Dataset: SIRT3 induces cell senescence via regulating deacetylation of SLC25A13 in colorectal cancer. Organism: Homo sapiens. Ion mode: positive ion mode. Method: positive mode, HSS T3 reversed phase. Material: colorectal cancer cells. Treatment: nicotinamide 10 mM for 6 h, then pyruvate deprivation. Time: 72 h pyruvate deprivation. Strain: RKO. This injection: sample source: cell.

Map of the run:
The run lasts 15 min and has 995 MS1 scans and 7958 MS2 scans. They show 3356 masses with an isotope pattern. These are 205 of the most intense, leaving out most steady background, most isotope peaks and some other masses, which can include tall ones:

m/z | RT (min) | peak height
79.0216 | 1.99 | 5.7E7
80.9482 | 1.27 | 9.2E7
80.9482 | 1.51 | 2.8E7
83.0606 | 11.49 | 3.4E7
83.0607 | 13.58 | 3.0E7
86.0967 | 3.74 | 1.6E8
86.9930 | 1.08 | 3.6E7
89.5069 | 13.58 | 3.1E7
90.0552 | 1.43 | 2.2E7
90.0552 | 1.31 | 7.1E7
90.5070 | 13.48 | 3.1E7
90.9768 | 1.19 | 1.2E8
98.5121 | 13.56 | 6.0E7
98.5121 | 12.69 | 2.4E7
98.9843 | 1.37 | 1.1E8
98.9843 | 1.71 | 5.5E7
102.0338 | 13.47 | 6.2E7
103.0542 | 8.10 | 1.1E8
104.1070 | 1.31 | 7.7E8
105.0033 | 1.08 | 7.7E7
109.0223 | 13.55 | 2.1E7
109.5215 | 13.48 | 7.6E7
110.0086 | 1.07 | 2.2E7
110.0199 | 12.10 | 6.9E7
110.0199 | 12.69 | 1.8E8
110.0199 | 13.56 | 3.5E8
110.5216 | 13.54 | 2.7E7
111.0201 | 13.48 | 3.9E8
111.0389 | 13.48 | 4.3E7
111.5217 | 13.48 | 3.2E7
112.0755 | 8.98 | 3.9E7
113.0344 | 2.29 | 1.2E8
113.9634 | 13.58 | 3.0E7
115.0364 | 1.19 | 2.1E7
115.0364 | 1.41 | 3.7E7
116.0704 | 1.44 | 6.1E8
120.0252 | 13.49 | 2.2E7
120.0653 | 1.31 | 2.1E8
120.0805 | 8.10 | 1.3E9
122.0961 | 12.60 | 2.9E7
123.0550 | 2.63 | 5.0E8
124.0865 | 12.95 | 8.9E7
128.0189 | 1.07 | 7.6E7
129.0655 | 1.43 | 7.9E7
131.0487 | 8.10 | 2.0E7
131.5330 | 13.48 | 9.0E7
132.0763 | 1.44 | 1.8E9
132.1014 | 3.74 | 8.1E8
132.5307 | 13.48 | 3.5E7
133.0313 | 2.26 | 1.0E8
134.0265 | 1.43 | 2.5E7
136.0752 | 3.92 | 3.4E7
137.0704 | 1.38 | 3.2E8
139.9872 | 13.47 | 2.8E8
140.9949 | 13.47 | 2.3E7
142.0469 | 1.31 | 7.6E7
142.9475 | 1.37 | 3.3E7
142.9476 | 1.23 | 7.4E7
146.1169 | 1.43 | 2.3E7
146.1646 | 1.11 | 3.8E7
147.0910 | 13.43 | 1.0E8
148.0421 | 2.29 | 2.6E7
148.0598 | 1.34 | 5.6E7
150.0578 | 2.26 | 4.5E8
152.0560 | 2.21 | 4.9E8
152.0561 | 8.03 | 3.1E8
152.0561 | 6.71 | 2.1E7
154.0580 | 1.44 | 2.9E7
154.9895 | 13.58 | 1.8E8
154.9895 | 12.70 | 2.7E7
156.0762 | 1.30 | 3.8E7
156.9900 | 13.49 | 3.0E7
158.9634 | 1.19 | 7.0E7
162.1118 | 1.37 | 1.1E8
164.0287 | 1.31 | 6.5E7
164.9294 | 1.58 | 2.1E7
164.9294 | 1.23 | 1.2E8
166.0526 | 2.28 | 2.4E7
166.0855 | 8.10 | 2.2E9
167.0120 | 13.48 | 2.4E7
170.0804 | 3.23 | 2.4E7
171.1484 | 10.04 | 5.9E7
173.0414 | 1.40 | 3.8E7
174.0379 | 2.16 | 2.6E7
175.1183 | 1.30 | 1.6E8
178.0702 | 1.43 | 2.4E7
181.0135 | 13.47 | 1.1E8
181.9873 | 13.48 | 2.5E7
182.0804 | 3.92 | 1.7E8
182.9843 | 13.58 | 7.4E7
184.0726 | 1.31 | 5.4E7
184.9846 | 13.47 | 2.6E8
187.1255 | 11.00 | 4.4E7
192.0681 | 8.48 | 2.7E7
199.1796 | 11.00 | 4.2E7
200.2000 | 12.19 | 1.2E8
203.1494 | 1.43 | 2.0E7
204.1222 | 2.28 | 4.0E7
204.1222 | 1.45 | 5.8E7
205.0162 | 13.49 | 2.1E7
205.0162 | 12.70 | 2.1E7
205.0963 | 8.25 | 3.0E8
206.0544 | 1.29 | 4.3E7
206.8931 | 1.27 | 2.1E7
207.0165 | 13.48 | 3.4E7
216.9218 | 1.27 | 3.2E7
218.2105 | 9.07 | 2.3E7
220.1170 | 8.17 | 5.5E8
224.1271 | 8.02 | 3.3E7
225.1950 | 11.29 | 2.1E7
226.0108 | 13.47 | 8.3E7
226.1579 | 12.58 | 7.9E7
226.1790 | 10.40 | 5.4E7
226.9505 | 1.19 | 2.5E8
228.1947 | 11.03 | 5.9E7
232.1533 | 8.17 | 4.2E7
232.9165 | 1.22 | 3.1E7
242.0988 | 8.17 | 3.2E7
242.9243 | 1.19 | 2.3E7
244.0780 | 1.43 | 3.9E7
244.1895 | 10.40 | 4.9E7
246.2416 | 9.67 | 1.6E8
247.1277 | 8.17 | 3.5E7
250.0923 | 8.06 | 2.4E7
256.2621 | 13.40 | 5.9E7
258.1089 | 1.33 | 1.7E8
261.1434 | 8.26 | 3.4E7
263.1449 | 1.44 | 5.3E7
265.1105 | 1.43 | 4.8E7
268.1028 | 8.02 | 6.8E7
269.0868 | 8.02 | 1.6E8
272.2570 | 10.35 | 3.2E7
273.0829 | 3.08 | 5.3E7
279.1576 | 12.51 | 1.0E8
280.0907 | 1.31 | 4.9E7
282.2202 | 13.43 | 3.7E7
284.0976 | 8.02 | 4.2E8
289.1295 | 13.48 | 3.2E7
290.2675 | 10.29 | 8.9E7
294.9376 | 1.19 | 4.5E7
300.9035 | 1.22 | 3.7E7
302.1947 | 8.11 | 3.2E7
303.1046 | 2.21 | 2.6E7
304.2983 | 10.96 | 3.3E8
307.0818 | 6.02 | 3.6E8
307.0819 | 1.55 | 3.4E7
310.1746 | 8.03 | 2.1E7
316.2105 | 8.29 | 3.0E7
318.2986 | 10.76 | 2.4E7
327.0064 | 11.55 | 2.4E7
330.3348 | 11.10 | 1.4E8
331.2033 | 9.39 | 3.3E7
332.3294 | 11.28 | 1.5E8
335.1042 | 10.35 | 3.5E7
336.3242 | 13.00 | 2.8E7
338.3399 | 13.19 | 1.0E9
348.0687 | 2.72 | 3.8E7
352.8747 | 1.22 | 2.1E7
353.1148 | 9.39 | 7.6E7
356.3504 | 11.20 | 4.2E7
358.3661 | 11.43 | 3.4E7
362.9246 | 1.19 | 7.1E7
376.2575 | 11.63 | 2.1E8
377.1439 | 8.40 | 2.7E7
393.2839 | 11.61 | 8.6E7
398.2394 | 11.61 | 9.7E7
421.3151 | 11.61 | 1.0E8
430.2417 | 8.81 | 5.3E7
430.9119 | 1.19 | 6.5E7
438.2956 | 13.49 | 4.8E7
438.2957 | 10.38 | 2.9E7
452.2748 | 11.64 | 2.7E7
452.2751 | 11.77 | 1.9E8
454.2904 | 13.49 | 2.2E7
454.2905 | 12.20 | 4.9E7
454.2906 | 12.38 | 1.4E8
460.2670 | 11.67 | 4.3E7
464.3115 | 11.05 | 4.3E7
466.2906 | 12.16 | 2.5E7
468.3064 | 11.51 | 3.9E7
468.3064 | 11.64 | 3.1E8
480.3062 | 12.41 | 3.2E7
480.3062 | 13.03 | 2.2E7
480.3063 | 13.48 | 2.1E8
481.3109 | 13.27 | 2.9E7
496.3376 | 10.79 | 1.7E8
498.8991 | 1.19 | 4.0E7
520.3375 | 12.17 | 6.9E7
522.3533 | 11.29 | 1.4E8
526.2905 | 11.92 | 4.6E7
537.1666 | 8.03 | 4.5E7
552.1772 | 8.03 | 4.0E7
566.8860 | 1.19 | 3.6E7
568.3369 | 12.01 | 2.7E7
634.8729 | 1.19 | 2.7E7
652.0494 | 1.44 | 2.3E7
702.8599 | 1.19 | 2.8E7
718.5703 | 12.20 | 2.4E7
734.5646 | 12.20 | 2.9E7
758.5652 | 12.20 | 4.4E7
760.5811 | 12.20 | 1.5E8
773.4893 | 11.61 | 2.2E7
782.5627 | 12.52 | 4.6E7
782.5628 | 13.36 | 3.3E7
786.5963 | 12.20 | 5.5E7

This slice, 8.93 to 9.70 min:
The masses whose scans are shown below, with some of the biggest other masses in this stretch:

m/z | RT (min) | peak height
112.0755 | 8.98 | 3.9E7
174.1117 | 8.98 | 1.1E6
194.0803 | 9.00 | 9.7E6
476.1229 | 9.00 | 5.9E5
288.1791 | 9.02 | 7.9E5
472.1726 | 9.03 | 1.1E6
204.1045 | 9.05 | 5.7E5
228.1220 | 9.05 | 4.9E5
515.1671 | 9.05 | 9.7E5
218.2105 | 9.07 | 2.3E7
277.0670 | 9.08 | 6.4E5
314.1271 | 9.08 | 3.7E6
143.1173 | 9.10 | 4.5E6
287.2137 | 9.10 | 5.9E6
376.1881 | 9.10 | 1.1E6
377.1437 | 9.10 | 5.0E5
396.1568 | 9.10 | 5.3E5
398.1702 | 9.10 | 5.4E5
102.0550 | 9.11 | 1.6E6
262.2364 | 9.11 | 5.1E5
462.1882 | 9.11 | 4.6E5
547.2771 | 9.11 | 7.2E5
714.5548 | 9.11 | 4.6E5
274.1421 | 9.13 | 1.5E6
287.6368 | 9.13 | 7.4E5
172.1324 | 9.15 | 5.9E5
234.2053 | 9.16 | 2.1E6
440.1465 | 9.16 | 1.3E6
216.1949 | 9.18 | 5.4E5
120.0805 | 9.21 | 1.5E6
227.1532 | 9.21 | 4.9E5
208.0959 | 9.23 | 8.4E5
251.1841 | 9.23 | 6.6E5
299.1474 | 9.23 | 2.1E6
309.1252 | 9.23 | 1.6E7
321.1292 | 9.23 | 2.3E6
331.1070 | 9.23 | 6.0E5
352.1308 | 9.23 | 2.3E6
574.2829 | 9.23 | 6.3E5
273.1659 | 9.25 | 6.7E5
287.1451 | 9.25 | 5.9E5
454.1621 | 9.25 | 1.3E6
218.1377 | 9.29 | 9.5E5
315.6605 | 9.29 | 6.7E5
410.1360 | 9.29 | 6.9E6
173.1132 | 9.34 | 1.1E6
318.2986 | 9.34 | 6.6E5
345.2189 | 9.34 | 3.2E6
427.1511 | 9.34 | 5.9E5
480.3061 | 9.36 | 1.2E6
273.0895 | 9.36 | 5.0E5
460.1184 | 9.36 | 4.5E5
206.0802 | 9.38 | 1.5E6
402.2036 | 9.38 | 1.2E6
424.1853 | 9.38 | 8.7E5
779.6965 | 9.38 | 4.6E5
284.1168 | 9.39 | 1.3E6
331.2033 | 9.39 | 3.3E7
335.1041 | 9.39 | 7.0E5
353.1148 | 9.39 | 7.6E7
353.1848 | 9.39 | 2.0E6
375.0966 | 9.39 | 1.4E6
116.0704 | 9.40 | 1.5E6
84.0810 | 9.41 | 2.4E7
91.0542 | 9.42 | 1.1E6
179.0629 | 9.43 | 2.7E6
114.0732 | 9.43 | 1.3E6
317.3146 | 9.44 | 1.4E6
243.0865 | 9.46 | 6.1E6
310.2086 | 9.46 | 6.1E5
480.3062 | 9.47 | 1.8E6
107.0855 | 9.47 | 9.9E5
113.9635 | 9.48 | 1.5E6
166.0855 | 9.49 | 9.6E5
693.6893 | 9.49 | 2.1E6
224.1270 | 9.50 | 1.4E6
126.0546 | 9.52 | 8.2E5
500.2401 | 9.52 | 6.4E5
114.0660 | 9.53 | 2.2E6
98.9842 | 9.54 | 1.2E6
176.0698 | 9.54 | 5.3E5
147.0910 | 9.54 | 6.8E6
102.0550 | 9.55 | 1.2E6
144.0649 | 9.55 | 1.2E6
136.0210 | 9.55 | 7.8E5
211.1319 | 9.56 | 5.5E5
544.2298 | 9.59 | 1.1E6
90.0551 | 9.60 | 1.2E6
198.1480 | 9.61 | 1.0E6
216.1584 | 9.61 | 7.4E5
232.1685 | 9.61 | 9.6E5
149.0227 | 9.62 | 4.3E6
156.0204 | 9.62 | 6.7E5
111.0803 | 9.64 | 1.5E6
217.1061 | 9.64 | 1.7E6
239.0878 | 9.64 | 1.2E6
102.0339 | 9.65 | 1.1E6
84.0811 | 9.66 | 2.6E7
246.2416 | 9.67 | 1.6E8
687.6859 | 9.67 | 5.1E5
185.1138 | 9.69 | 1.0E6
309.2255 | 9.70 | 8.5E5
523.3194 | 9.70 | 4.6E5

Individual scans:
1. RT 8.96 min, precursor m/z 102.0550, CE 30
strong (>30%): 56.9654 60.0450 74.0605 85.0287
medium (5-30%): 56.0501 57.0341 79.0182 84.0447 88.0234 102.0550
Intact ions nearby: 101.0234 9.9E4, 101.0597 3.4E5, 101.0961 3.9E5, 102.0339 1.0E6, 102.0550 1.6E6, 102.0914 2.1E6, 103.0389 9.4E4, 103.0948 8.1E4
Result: Ion formula C4H8NO2+; adduct and structure open.
Peak formulas, by exact mass:
- 102.0550 C4H8NO2+ (precursor)
- 85.0287 C4H5O2+ (NH3 lost)
- 84.0447 C4H6NO+ (H2O lost)
- 74.0605 C3H8NO+ (CO lost)
- 60.0450 C2H6NO+ (C2H2O lost)
- 57.0341 C3H5O+ (CH3NO lost)
- 56.0501 C3H6N+ (CH2O2 lost)

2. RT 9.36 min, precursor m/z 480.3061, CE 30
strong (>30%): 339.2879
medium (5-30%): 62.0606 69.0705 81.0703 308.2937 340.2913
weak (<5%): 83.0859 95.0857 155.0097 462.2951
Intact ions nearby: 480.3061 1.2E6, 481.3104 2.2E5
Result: Lipid: LPE 18:1 (C23H46NO7P, [M+H]+).
Peak formulas, by exact mass:
- 339.2879 C21H39O3+
- 308.2937 C20H38NO+
- 155.0097 C3H8O5P+
- 95.0857 C7H11+
- 83.0859 C6H11+
- 81.0703 C6H9+
- 69.0705 C5H9+
- 62.0606 C2H8NO+

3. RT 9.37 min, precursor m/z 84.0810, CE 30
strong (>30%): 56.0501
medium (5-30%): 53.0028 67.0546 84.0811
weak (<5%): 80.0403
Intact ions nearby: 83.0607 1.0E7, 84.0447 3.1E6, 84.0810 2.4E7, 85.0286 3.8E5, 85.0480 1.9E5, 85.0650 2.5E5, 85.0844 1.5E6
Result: Ion formula C5H10N+; adduct and structure open.
Chance of each structure for C5H9N [M+H]+:
- 0.31 Pentanenitrile, CCCCC#N
- 0.04 2-methyl-3-methylideneazetidine, C=C1CNC1C
- 0.65 something else
Peak formulas, by exact mass:
- 84.0811 C5H10N+ (precursor)
- 67.0546 C5H7+ (NH3 lost)
- 56.0501 C3H6N+ (C2H4 lost)

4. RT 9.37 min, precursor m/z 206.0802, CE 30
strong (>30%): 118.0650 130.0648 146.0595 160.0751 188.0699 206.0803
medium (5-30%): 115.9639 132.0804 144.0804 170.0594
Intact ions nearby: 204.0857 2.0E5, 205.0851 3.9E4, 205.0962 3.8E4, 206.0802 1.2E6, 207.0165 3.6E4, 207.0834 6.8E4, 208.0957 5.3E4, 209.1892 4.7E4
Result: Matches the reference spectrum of Indolelactic acid. Formula C11H11NO3, ion [M+H]+, structure O=C(O)C(O)Cc1c[nH]c2ccccc12.
Peak formulas, by exact mass:
- 206.0803 C11H12NO3+ (precursor)
- 188.0699 C11H10NO2+ (H2O lost)
- 170.0594 C11H8NO+ (2 H2O lost)
- 160.0751 C10H10NO+ (CH2O2 lost)
- 146.0595 C9H8NO+ (C2H4O2 lost)
- 144.0804 C10H10N+ (CH2O3 lost)
- 132.0804 C9H10N+ from *Cc1c[nH]c2ccccc12
- 130.0648 C9H8N+ indolylmethyl (quinolinium)
- 118.0650 C8H8N+ from *c1c[nH]c2ccccc12

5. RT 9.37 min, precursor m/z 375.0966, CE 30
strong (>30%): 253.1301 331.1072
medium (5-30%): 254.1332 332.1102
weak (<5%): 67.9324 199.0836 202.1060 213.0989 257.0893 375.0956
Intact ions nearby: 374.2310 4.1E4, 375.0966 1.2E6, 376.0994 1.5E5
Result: [M+Na]+ of C16H20N2O5S; best candidate, uncertain: Benzylpenicilloic acid, CC1(C)SC(C(NC(=O)Cc2ccccc2)C(=O)O)NC1C(=O)O.
Chance of each structure for C16H20N2O5S [M+Na]+:
- 0.54 Benzylpenicilloic acid, CC1(C)SC(C(NC(=O)Cc2ccccc2)C(=O)O)NC1C(=O)O
- 0.10 CC(C)(S)C(NC=C(NC(=O)Cc1ccccc1)C(=O)O)C(=O)O
- 0.05 CC1(C)C(C(=O)O)N2C(=O)C(NC(=O)Cc3ccccc3)C2[SH]1O
- 0.31 something else
Peak formulas, by exact mass:
- 375.0956 C16H20N2NaO5S+ (precursor)
- 253.1301 C14H18N2NaO+
- 199.0836 C10H12N2NaO+

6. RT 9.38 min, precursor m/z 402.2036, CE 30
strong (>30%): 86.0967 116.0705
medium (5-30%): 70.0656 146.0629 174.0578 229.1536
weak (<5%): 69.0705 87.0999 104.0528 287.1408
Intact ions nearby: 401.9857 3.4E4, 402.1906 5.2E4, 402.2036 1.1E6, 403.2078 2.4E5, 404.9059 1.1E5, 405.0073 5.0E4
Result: Likely formula C18H31N3O5S ([M+H]+, ion C18H32N3O5S+).
Chance of each structure for C18H31N3O5S [M+H]+:
- 0.20 CCC(C)C(NC(=O)C(CCSC)NC(C)=O)C(=O)N1CCCC1C(=O)O (in silico)
- 0.03 CSCCC(NC(C)=O)C(=O)NC(CC(C)C)C(=O)N1CCCC1C(=O)O (in silico)
- 0.77 something else
Peak formulas, by exact mass:
- 229.1536 C11H21N2O3+
- 174.0578 C7H12NO2S+
- 146.0629 C6H12NOS+
- 116.0705 C5H10NO2+
- 86.0967 C5H12N+
- 70.0656 C4H8N+

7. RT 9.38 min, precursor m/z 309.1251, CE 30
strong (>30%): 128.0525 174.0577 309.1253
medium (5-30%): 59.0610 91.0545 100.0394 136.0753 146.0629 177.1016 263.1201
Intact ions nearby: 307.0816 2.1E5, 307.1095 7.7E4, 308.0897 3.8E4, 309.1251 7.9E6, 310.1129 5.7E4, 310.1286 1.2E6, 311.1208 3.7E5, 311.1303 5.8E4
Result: Ion formula C15H21N2O3S+; adduct and structure open.
Peak formulas, by exact mass:
- 309.1253 C15H21N2O3S+ (precursor)
- 263.1201 C14H19N2OS+ (CH2O2 lost)
- 177.1016 C10H13N2O+
- 174.0577 C7H12NO2S+
- 146.0629 C6H12NOS+
- 136.0753 C8H10NO+
- 128.0525 C6H10NS+
- 100.0394 C4H6NO2+
- 91.0545 C7H7+
- 59.0610 C2H7N2+

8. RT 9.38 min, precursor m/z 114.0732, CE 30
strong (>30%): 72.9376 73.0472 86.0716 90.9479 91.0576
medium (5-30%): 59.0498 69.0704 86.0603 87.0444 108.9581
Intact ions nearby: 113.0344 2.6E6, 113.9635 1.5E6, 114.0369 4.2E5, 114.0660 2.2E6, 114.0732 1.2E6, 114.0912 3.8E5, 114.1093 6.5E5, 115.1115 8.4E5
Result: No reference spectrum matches. No confident formula. The spectrum may be mixed.

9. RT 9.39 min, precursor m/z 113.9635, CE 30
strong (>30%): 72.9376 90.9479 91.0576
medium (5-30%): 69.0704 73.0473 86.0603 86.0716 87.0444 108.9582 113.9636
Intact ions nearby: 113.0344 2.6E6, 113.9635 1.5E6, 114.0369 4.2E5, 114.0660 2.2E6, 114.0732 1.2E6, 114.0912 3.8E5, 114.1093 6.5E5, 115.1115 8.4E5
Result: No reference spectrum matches. No confident formula. The spectrum may be mixed.

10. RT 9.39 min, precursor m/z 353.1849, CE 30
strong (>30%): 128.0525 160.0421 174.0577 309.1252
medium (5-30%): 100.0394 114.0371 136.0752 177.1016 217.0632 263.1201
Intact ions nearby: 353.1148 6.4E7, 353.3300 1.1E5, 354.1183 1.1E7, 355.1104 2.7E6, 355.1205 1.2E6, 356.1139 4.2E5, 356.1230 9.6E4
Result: Ion formula C16H30N2NaO3S+; adduct and structure open. This ion alone may not settle the call.
Peak formulas, by exact mass:
- 309.1252 C13H22N2NaO3S+ (C3H8 lost)
- 217.0632 C8H13N2O3S+
- 177.1016 C10H13N2O+
- 174.0577 C7H12NO2S+
- 160.0421 C6H10NO2S+
- 136.0752 C8H10NO+
- 128.0525 C6H10NS+
- 114.0371 C5H8NS+
- 100.0394 C4H6NO2+

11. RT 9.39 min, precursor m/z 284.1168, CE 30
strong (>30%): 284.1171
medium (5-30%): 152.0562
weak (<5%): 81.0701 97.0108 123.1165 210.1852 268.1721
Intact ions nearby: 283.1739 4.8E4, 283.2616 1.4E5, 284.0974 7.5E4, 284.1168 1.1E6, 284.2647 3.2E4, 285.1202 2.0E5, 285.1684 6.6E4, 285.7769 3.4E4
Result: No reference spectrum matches. No confident formula. Small ions: 123.1165 C9H15+, 81.0701 C6H9+.

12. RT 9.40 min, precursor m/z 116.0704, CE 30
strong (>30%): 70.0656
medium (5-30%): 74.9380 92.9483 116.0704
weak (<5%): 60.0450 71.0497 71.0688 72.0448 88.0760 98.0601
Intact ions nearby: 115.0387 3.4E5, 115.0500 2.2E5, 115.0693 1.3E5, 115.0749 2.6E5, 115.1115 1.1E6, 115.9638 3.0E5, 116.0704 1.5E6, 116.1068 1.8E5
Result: Ion formula C5H10NO2+; adduct and structure open.
Peak formulas, by exact mass:
- 116.0704 C5H10NO2+ (precursor)
- 70.0656 C4H8N+ (CH2O2 lost)

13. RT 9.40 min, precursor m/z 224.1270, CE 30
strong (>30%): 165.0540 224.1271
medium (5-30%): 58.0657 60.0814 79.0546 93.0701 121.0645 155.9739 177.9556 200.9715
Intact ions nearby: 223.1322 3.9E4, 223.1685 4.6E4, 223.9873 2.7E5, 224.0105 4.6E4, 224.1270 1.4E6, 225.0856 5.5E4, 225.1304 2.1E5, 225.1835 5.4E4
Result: Ion formula C12H18NO3+; adduct and structure open.
Peak formulas, by exact mass:
- 224.1271 C12H18NO3+ (precursor)
- 165.0540 C9H9O3+ (C3H9N lost)
- 121.0645 C8H9O+
- 93.0701 C7H9+
- 79.0546 C6H7+
- 60.0814 C3H10N+
- 58.0657 C3H8N+

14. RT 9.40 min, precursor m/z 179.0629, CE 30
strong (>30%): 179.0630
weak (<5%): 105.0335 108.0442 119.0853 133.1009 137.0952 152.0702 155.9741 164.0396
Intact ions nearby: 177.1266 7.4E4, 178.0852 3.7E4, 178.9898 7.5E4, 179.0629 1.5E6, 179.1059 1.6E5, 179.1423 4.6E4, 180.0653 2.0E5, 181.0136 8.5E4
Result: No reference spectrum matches. No confident formula. Small ions: 119.0853 C9H11+.

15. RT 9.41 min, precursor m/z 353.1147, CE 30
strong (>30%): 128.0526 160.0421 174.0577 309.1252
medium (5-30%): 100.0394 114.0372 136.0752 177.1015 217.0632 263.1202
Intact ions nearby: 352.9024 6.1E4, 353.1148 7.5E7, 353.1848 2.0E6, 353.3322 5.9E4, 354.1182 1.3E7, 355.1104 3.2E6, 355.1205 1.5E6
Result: Elutes with scan 5, and the two masses fit one molecule, C16H20N2O5S, as [M+Na]+ there and [M+H]+ here. [M+H]+ of C16H20N2O5S; best candidate, uncertain: Benzylpenicilloic acid, CC1(C)SC(C(NC(=O)Cc2ccccc2)C(=O)O)NC1C(=O)O.
Chance of each structure for C16H20N2O5S [M+H]+:
- 0.70 Benzylpenicilloic acid, CC1(C)SC(C(NC(=O)Cc2ccccc2)C(=O)O)NC1C(=O)O
- 0.07 CC1(C)C(C(=O)O)N2C(=O)C(NC(=O)Cc3ccccc3)C2[SH]1O
- 0.23 something else
Peak formulas, by exact mass:
- 263.1202 C14H19N2OS+ (C2H2O4 lost)
- 217.0632 C8H13N2O3S+
- 177.1015 C10H13N2O+
- 174.0577 C7H12NO2S+
- 160.0421 C6H10NO2S+
- 136.0752 C8H10NO+
- 128.0526 C6H10NS+
- 114.0372 C5H8NS+
- 100.0394 C4H6NO2+

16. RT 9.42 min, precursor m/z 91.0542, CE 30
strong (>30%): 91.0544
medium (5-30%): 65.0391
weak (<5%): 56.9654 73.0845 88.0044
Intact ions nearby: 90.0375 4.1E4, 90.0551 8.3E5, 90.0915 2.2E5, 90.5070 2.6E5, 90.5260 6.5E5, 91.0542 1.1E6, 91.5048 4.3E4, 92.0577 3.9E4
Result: Best ion formula, uncertain: C7H7+. The spectrum may be mixed.
Peak formulas, by exact mass:
- 91.0544 C7H7+ (precursor)
- 65.0391 C5H5+ (C2H2 lost)

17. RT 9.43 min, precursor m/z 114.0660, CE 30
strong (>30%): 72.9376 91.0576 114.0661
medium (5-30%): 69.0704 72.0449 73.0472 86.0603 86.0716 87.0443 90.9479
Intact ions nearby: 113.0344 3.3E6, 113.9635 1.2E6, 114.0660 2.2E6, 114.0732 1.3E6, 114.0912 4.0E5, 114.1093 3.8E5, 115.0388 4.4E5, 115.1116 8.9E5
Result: Best ion formula, uncertain: C4H8N3O+. The call may need more than this one scan. The spectrum may be mixed.

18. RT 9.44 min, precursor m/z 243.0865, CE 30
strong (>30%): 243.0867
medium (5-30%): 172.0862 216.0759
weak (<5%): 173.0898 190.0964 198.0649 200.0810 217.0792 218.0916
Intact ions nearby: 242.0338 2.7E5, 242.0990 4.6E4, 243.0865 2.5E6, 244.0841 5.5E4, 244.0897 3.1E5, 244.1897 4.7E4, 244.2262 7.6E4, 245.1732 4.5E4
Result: Putatively lumichrome (C12H10N4O2, [M+H]+): [nH]1c(=O)[nH]c(=O)c2nc3cc(C)c(C)cc3nc12.
Peak formulas, by exact mass:
- 243.0867 C12H11N4O2+ (precursor)
- 216.0759 C11H10N3O2+ (HCN lost)
- 200.0810 C11H10N3O+ (HNCO lost)
- 172.0862 C10H10N3+ (C2HNO2 lost)

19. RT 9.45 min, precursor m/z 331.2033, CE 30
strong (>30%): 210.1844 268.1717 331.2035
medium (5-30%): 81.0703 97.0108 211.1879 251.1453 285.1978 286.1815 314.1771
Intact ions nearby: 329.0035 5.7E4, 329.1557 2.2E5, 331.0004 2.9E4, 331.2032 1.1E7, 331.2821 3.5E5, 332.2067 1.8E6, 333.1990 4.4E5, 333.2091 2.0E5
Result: Ion formula C16H31N2O3S+; adduct and structure open.
Peak formulas, by exact mass:
- 331.2035 C16H31N2O3S+ (precursor)
- 314.1771 C16H28NO3S+ (NH3 lost)
- 251.1453 C15H23OS+
- 210.1844 C13H24NO+
- 97.0108 C5H5S+
- 81.0703 C6H9+

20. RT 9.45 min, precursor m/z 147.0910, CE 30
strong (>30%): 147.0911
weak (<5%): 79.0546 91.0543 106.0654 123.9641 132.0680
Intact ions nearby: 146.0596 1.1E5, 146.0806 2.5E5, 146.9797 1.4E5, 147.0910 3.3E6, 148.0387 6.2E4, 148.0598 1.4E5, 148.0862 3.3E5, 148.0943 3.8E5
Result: Ion formula C9H11N2+; adduct and structure open.
Peak formulas, by exact mass:
- 147.0911 C9H11N2+ (precursor)
- 132.0680 C8H8N2+•
- 106.0654 C7H8N+ (C2H3N lost)
- 91.0543 C7H7+ (C2H4N2 lost)
- 79.0546 C6H7+ (C3H4N2 lost)

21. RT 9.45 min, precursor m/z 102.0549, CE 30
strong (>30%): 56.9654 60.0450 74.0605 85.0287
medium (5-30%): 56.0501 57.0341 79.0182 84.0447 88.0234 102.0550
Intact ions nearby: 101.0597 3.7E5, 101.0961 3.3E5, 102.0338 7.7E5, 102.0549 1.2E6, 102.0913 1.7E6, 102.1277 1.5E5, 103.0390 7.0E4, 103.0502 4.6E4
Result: Ion formula C4H8NO2+; adduct and structure open.
Peak formulas, by exact mass:
- 102.0550 C4H8NO2+ (precursor)
- 85.0287 C4H5O2+ (NH3 lost)
- 84.0447 C4H6NO+ (H2O lost)
- 74.0605 C3H8NO+ (CO lost)
- 60.0450 C2H6NO+ (C2H2O lost)
- 57.0341 C3H5O+ (CH3NO lost)
- 56.0501 C3H6N+ (CH2O2 lost)

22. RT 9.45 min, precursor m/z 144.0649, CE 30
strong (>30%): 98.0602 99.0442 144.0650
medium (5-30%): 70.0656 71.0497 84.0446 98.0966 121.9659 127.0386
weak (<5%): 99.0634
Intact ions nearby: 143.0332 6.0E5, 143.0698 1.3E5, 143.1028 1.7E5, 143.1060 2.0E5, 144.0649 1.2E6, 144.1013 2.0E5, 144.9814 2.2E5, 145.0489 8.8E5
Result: Ion formula C6H10NO3+; adduct and structure open.
Peak formulas, by exact mass:
- 144.0650 C6H10NO3+ (precursor)
- 127.0386 C6H7O3+ (NH3 lost)
- 99.0442 C5H7O2+ (CH3NO lost)
- 98.0602 C5H8NO+ (CH2O2 lost)
- 84.0446 C4H6NO+ (C2H4O2 lost)
- 71.0497 C4H7O+ (C2H3NO2 lost)
- 70.0656 C4H8N+ (C2H2O3 lost)

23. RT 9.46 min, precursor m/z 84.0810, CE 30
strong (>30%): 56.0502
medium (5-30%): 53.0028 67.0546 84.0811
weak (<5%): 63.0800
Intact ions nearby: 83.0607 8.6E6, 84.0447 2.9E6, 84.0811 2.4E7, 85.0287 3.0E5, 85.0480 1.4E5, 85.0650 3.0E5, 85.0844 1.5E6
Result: Ion formula C5H10N+; adduct and structure open.
Chance of each structure for C5H9N [M+H]+:
- 0.31 Pentanenitrile, CCCCC#N
- 0.04 2-methyl-3-methylideneazetidine, C=C1CNC1C
- 0.65 something else
Peak formulas, by exact mass:
- 84.0811 C5H10N+ (precursor)
- 67.0546 C5H7+ (NH3 lost)
- 56.0502 C3H6N+ (C2H4 lost)

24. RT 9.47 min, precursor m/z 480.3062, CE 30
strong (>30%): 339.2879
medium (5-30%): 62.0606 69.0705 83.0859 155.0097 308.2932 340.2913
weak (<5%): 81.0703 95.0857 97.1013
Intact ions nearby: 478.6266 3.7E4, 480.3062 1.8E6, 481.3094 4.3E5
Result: Level 3: LPE 18:1 | C23H46NO7P | [M+H]+.
Peak formulas, by exact mass:
- 339.2879 C21H39O3+
- 155.0097 C3H8O5P+
- 97.1013 C7H13+
- 95.0857 C7H11+
- 83.0859 C6H11+
- 81.0703 C6H9+
- 69.0705 C5H9+
- 62.0606 C2H8NO+

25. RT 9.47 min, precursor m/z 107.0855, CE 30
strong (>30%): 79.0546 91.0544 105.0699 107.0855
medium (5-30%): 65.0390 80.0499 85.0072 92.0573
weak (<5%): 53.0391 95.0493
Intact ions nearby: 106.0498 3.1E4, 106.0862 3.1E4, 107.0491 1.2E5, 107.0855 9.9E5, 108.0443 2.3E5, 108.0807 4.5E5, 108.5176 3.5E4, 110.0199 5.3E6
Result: Ion formula C8H11+; adduct and structure open.
Chance of each structure for C8H12O [M+H-H2O]+:
- 0.07 2,5-dimethylcyclohexa-2,4-dien-1-ol, CC1=CC=C(C)C(O)C1
- 0.06 1,5-dimethylcyclohexa-2,4-dien-1-ol, CC1=CC=CC(C)(O)C1
- 0.05 1,4-dimethylcyclohexa-2,4-dien-1-ol, CC1=CCC(C)(O)C=C1
- 0.82 something else
Peak formulas, by exact mass:
- 107.0855 C8H11+ (precursor)
- 91.0544 C7H7+ (CH4 lost)
- 79.0546 C6H7+ (C2H4 lost)
- 65.0390 C5H5+ (C3H6 lost)
- 53.0391 C4H5+ (C4H6 lost)

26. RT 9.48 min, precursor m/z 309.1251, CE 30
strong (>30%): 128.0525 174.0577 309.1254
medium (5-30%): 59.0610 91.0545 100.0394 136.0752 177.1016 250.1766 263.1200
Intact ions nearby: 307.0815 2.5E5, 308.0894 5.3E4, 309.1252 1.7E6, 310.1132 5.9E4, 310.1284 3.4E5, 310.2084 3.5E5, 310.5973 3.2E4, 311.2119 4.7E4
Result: Ion formula C15H21N2O3S+; adduct and structure open.
Peak formulas, by exact mass:
- 309.1254 C15H21N2O3S+ (precursor)
- 177.1016 C10H13N2O+
- 174.0577 C7H12NO2S+
- 136.0752 C8H10NO+
- 128.0525 C6H10NS+
- 100.0394 C4H6NO2+
- 91.0545 C7H7+
- 59.0610 C2H7N2+

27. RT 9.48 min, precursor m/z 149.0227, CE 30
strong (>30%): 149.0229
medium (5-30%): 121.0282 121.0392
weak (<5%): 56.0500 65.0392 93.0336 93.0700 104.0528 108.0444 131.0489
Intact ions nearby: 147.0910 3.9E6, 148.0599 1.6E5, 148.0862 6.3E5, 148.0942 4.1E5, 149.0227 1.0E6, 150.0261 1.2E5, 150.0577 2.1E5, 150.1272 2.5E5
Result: Ion formula C8H5O3+; adduct and structure open.
Peak formulas, by exact mass:
- 149.0229 C8H5O3+ (precursor)
- 121.0282 C7H5O2+ (CO lost)
- 93.0336 C6H5O+ (C2O2 lost)
- 65.0392 C5H5+ (C3O3 lost)

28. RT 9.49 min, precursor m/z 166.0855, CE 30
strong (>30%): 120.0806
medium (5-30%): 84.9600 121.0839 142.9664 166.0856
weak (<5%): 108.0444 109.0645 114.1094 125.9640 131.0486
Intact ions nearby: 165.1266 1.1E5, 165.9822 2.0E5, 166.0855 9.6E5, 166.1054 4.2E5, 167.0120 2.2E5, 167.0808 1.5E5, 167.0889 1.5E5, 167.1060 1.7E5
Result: Ion formula C9H12NO2+; adduct and structure open.
Peak formulas, by exact mass:
- 166.0856 C9H12NO2+ (precursor)
- 131.0486 C9H7O+ (H2O + NH3 lost)
- 120.0806 C8H10N+ (CH2O2 lost)

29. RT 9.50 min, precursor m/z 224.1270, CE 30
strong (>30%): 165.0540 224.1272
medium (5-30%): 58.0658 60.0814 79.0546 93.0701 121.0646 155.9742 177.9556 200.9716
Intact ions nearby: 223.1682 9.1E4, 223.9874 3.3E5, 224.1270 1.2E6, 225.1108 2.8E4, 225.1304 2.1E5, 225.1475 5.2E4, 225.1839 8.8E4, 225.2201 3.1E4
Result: Ion formula C12H18NO3+; adduct and structure open.
Peak formulas, by exact mass:
- 224.1272 C12H18NO3+ (precursor)
- 165.0540 C9H9O3+ (C3H9N lost)
- 121.0646 C8H9O+
- 93.0701 C7H9+
- 79.0546 C6H7+
- 60.0814 C3H10N+
- 58.0658 C3H8N+

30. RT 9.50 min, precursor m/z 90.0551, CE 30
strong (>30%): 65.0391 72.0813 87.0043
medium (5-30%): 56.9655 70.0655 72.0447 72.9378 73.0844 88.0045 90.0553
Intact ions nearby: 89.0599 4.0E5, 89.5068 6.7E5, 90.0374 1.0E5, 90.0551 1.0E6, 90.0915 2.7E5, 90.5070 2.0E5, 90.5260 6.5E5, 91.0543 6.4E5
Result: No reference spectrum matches. No confident formula. Small ions: 72.0447 C3H6NO+. The spectrum may be mixed.

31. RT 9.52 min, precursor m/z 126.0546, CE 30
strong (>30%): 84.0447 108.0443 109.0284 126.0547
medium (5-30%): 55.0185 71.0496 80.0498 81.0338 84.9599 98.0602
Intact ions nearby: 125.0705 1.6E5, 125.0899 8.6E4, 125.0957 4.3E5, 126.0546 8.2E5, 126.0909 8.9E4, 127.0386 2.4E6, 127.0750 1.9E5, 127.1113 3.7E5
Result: Ion formula C6H8NO2+; adduct and structure open.
Peak formulas, by exact mass:
- 126.0547 C6H8NO2+ (precursor)
- 109.0284 C6H5O2+ (NH3 lost)
- 108.0443 C6H6NO+ (H2O lost)
- 98.0602 C5H8NO+ (CO lost)
- 84.0447 C4H6NO+ (C2H2O lost)
- 81.0338 C5H5O+ (CH3NO lost)
- 80.0498 C5H6N+ (CH2O2 lost)
- 71.0496 C4H7O+ (C2HNO lost)
- 55.0185 C3H3O+ (C3H5NO lost)

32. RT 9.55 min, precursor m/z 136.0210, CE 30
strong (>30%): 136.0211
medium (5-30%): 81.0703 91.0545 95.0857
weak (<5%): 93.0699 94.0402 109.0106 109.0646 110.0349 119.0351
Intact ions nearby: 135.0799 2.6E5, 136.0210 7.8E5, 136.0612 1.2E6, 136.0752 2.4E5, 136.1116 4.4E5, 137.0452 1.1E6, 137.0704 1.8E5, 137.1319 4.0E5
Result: Best ion formula, uncertain: C7H6NS+. The call may need more than this one scan. The spectrum may be mixed.

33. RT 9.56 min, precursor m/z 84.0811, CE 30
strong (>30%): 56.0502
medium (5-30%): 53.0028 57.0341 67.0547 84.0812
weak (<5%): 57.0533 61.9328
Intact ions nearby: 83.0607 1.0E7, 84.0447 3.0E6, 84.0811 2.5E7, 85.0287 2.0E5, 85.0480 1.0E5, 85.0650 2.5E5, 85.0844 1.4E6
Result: Likely formula C5H9N ([M+H]+, ion C5H10N+).
Chance of each structure for C5H9N [M+H]+:
- 0.31 Pentanenitrile, CCCCC#N
- 0.04 2-methyl-3-methylideneazetidine, C=C1CNC1C
- 0.65 something else
Peak formulas, by exact mass:
- 84.0812 C5H10N+ (precursor)
- 67.0547 C5H7+ (NH3 lost)
- 56.0502 C3H6N+ (C2H4 lost)

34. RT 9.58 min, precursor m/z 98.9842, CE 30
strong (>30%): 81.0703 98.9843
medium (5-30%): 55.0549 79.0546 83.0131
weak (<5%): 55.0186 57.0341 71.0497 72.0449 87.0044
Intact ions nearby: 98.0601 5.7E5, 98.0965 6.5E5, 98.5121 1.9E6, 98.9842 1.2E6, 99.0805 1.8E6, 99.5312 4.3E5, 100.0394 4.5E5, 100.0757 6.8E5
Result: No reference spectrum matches. No confident formula. The spectrum may be mixed.

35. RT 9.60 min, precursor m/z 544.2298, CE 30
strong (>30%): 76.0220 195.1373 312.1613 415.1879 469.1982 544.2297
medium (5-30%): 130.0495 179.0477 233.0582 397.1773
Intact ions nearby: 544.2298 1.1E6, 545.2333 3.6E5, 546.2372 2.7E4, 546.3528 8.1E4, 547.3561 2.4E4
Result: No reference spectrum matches. No confident formula. Small ions: 130.0495 C5H8NO3+.

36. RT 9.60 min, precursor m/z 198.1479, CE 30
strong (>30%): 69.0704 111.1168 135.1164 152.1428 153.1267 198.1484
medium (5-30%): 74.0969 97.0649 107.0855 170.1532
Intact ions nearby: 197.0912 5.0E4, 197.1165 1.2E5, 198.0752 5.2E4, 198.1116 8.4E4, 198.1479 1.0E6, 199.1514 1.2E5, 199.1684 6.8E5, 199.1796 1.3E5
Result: Ion formula C11H20NO2+; adduct and structure open.
Peak formulas, by exact mass:
- 198.1484 C11H20NO2+ (precursor)
- 170.1532 C10H20NO+ (CO lost)
- 153.1267 C10H17O+ (CH3NO lost)
- 152.1428 C10H18N+ (CH2O2 lost)
- 135.1164 C10H15+ (CH5NO2 lost)
- 111.1168 C8H15+ (C3H5NO2 lost)
- 107.0855 C8H11+ (C3H9NO2 lost)
- 97.0649 C6H9O+
- 74.0969 C4H12N+
- 69.0704 C5H9+

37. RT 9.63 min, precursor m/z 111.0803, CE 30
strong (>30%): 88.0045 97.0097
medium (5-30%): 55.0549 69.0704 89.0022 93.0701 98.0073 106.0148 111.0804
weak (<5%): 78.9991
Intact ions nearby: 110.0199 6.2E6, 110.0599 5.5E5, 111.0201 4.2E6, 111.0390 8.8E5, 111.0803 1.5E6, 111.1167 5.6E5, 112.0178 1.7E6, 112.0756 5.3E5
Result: Best ion formula, uncertain: C7H11O+. The call may need more than this one scan. Some main peaks are unassigned, so the spectrum may be mixed. The spectrum may be mixed.

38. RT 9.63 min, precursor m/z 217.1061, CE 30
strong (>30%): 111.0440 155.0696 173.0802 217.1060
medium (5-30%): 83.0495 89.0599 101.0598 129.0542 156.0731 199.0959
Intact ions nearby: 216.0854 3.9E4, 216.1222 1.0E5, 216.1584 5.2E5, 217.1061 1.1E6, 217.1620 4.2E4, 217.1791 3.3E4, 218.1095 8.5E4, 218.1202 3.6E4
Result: Ion formula C10H17O5+; adduct and structure open.
Peak formulas, by exact mass:
- 217.1060 C10H17O5+ (precursor)
- 199.0959 C10H15O4+ (H2O lost)
- 173.0802 C8H13O4+ (C2H4O lost)
- 155.0696 C8H11O3+ (C2H6O2 lost)
- 129.0542 C6H9O3+ (C4H8O2 lost)
- 111.0440 C6H7O2+
- 101.0598 C5H9O2+
- 89.0599 C4H9O2+
- 83.0495 C5H7O+

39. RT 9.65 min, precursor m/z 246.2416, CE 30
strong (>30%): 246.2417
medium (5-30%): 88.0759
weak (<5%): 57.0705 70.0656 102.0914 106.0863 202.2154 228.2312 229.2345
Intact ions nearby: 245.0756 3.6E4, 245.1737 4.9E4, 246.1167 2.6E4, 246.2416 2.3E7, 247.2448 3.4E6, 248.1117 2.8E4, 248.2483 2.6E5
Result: Ion formula C14H32NO2+; adduct and structure open.
Peak formulas, by exact mass:
- 246.2417 C14H32NO2+ (precursor)
- 228.2312 C14H30NO+ (H2O lost)
- 57.0705 C4H9+

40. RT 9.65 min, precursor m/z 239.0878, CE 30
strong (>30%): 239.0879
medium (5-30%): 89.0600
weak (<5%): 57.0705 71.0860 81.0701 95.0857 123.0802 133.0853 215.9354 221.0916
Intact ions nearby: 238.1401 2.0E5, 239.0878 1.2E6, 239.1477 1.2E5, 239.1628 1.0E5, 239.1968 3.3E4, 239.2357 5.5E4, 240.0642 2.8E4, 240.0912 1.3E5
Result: [M+Na]+ of C10H16O5; best candidate, uncertain: Lactone G (AA-DEG), O=C1CCCCC(=O)OCCOCCO1. This ion alone may not settle the call.
Peak formulas, by exact mass:
- 239.0879 C10H16NaO5+ (precursor)
- 133.0853 C6H13O3+
- 123.0802 C8H11O+
- 95.0857 C7H11+
- 89.0600 C4H9O2+
- 81.0701 C6H9+
- 71.0860 C5H11+
- 57.0705 C4H9+

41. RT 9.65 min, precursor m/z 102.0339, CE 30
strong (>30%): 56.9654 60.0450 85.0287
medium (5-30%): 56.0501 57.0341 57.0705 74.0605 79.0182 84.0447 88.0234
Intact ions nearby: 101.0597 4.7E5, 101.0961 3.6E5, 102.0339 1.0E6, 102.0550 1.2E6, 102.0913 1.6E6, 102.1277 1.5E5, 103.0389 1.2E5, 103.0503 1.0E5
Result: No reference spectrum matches. No confident formula. The spectrum may be mixed.

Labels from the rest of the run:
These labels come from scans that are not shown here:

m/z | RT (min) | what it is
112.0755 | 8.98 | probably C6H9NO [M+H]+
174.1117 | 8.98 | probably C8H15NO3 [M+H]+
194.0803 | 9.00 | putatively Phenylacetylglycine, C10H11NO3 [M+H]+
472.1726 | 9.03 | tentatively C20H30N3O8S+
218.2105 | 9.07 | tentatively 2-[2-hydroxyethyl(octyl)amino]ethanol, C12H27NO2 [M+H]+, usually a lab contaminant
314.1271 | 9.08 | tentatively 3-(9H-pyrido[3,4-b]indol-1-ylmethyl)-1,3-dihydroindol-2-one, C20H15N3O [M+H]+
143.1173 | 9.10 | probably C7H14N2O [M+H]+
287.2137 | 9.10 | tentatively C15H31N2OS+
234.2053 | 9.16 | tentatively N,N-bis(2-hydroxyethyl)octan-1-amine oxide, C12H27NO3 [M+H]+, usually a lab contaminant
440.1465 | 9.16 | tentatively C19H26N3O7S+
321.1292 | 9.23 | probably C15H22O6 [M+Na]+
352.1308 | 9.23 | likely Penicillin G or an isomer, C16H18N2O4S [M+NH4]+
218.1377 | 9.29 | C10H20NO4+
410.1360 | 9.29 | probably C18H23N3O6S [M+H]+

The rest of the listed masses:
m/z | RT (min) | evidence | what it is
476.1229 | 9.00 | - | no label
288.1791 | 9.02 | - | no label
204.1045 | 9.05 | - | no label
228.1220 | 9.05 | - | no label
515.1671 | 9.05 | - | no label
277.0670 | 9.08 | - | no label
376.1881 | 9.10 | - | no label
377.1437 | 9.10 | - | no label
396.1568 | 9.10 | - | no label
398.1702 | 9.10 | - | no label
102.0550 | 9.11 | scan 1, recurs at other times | C4H8NO2+ (perhaps background, or a peak's tail)
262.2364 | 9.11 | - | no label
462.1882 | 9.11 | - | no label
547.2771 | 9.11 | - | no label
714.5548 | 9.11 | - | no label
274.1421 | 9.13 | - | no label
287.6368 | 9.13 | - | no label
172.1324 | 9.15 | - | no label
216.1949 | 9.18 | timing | probably [M+H-H2O]+ of the molecule that gives 234.2053 (tentatively N,N-bis(2-hydroxyethyl)octan-1-amine oxide), usually a lab contaminant
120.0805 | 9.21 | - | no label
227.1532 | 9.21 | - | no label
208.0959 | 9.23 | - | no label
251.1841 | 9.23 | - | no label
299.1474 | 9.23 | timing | probably [M+H]+ of the molecule that gives 321.1292 (C15H22O6)
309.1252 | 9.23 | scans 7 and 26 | C15H21N2O3S+
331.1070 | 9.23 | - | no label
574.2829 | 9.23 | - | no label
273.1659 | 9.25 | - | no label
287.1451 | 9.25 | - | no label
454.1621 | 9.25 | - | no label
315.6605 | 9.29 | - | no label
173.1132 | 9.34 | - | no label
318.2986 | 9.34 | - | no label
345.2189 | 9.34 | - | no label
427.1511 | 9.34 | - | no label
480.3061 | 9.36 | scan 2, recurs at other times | LPE 18:1, C23H46NO7P [M+H]+ (perhaps background, or a peak's tail)
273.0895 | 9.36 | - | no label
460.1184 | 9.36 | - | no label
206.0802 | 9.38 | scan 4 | putatively Indolelactic acid, C11H11NO3 [M+H]+
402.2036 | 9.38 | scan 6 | probably C18H31N3O5S [M+H]+
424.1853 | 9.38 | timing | probably [M+Na]+ of the molecule that gives 402.2036 (C18H31N3O5S)
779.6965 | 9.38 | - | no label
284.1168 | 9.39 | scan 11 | no label
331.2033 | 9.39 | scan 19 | C16H31N2O3S+
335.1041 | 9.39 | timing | probably [M+H-H2O]+ of the molecule that gives 353.1148 (tentatively Benzylpenicilloic acid)
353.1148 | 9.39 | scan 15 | tentatively Benzylpenicilloic acid, C16H20N2O5S [M+H]+
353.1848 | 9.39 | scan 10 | probably C16H30N2NaO3S+
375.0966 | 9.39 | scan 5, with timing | probably [M+Na]+ of the molecule that gives 353.1148 (tentatively Benzylpenicilloic acid)
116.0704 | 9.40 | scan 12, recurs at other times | C5H10NO2+ (perhaps background, or a peak's tail)
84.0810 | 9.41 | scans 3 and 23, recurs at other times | C5H10N+ (perhaps background, or a peak's tail)
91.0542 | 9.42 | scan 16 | tentatively C7H7+ (the spectrum may be mixed)
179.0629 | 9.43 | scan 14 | no label
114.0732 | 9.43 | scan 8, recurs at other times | no label (perhaps background, or a peak's tail)
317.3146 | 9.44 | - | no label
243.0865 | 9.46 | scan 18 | putatively lumichrome, C12H10N4O2 [M+H]+
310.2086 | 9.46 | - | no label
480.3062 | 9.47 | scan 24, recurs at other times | LPE 18:1, C23H46NO7P [M+H]+ (perhaps background, or a peak's tail)
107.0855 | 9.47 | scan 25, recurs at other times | C8H11+ (perhaps background, or a peak's tail)
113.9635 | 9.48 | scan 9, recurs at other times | no label (perhaps background, or a peak's tail)
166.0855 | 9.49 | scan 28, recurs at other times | C9H12NO2+ (perhaps background, or a peak's tail)
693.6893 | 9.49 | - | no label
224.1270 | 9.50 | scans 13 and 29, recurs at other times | C12H18NO3+ (perhaps background, or a peak's tail)
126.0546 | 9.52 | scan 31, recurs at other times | C6H8NO2+ (perhaps background, or a peak's tail)
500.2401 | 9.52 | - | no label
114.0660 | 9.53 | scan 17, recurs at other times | tentatively C4H8N3O+ (the spectrum may be mixed) (perhaps background, or a peak's tail)
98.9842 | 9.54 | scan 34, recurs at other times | no label (perhaps background, or a peak's tail)
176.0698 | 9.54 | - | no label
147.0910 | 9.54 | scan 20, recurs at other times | C9H11N2+ (perhaps background, or a peak's tail)
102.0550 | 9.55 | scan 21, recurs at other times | C4H8NO2+ (perhaps background, or a peak's tail)
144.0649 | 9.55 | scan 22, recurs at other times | C6H10NO3+ (perhaps background, or a peak's tail)
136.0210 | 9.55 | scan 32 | tentatively C7H6NS+ (the spectrum may be mixed)
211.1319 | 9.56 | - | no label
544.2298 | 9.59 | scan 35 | no label
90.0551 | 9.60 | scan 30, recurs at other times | no label (perhaps background, or a peak's tail)
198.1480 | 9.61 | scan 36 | C11H20NO2+
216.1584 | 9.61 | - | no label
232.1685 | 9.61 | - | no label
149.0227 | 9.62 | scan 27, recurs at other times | C8H5O3+ (perhaps background, or a peak's tail)
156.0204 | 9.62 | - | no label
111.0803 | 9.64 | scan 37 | tentatively C7H11O+ (the spectrum may be mixed)
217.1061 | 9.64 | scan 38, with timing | probably [M+H]+ of the molecule that gives 239.0878 (tentatively Lactone G (AA-DEG)), usually a lab contaminant
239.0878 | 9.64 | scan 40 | tentatively Lactone G (AA-DEG), C10H16O5 [M+Na]+, usually a lab contaminant
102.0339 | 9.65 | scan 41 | no label
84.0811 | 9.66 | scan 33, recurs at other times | probably C5H9N [M+H]+ (perhaps background, or a peak's tail)
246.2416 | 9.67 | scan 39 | C14H32NO2+
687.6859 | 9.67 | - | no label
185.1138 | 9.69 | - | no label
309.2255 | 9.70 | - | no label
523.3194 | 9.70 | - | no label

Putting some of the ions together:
- At 9.16 min, 2 masses probably come from one molecule, tentatively N,N-bis(2-hydroxyethyl)octan-1-amine oxide (C12H27NO3), usually a lab contaminant: 234.2053 [M+H]+ and 216.1949 [M+H-H2O]+.
- At 9.23 min, 2 masses probably come from one molecule, C15H22O6: 321.1292 [M+Na]+ and 299.1474 [M+H]+.
- At 9.38 min, 2 masses probably come from one molecule, C18H31N3O5S: 402.2036 [M+H]+ and 424.1853 [M+Na]+.
- At 9.39 min, 3 masses probably come from one molecule, tentatively Benzylpenicilloic acid (C16H20N2O5S): 353.1148 [M+H]+, 375.0966 [M+Na]+ and 335.1041 [M+H-H2O]+.
- At 9.64 min, 2 masses probably come from one molecule, tentatively Lactone G (AA-DEG) (C10H16O5), usually a lab contaminant: 239.0878 [M+Na]+ and 217.1061 [M+H]+.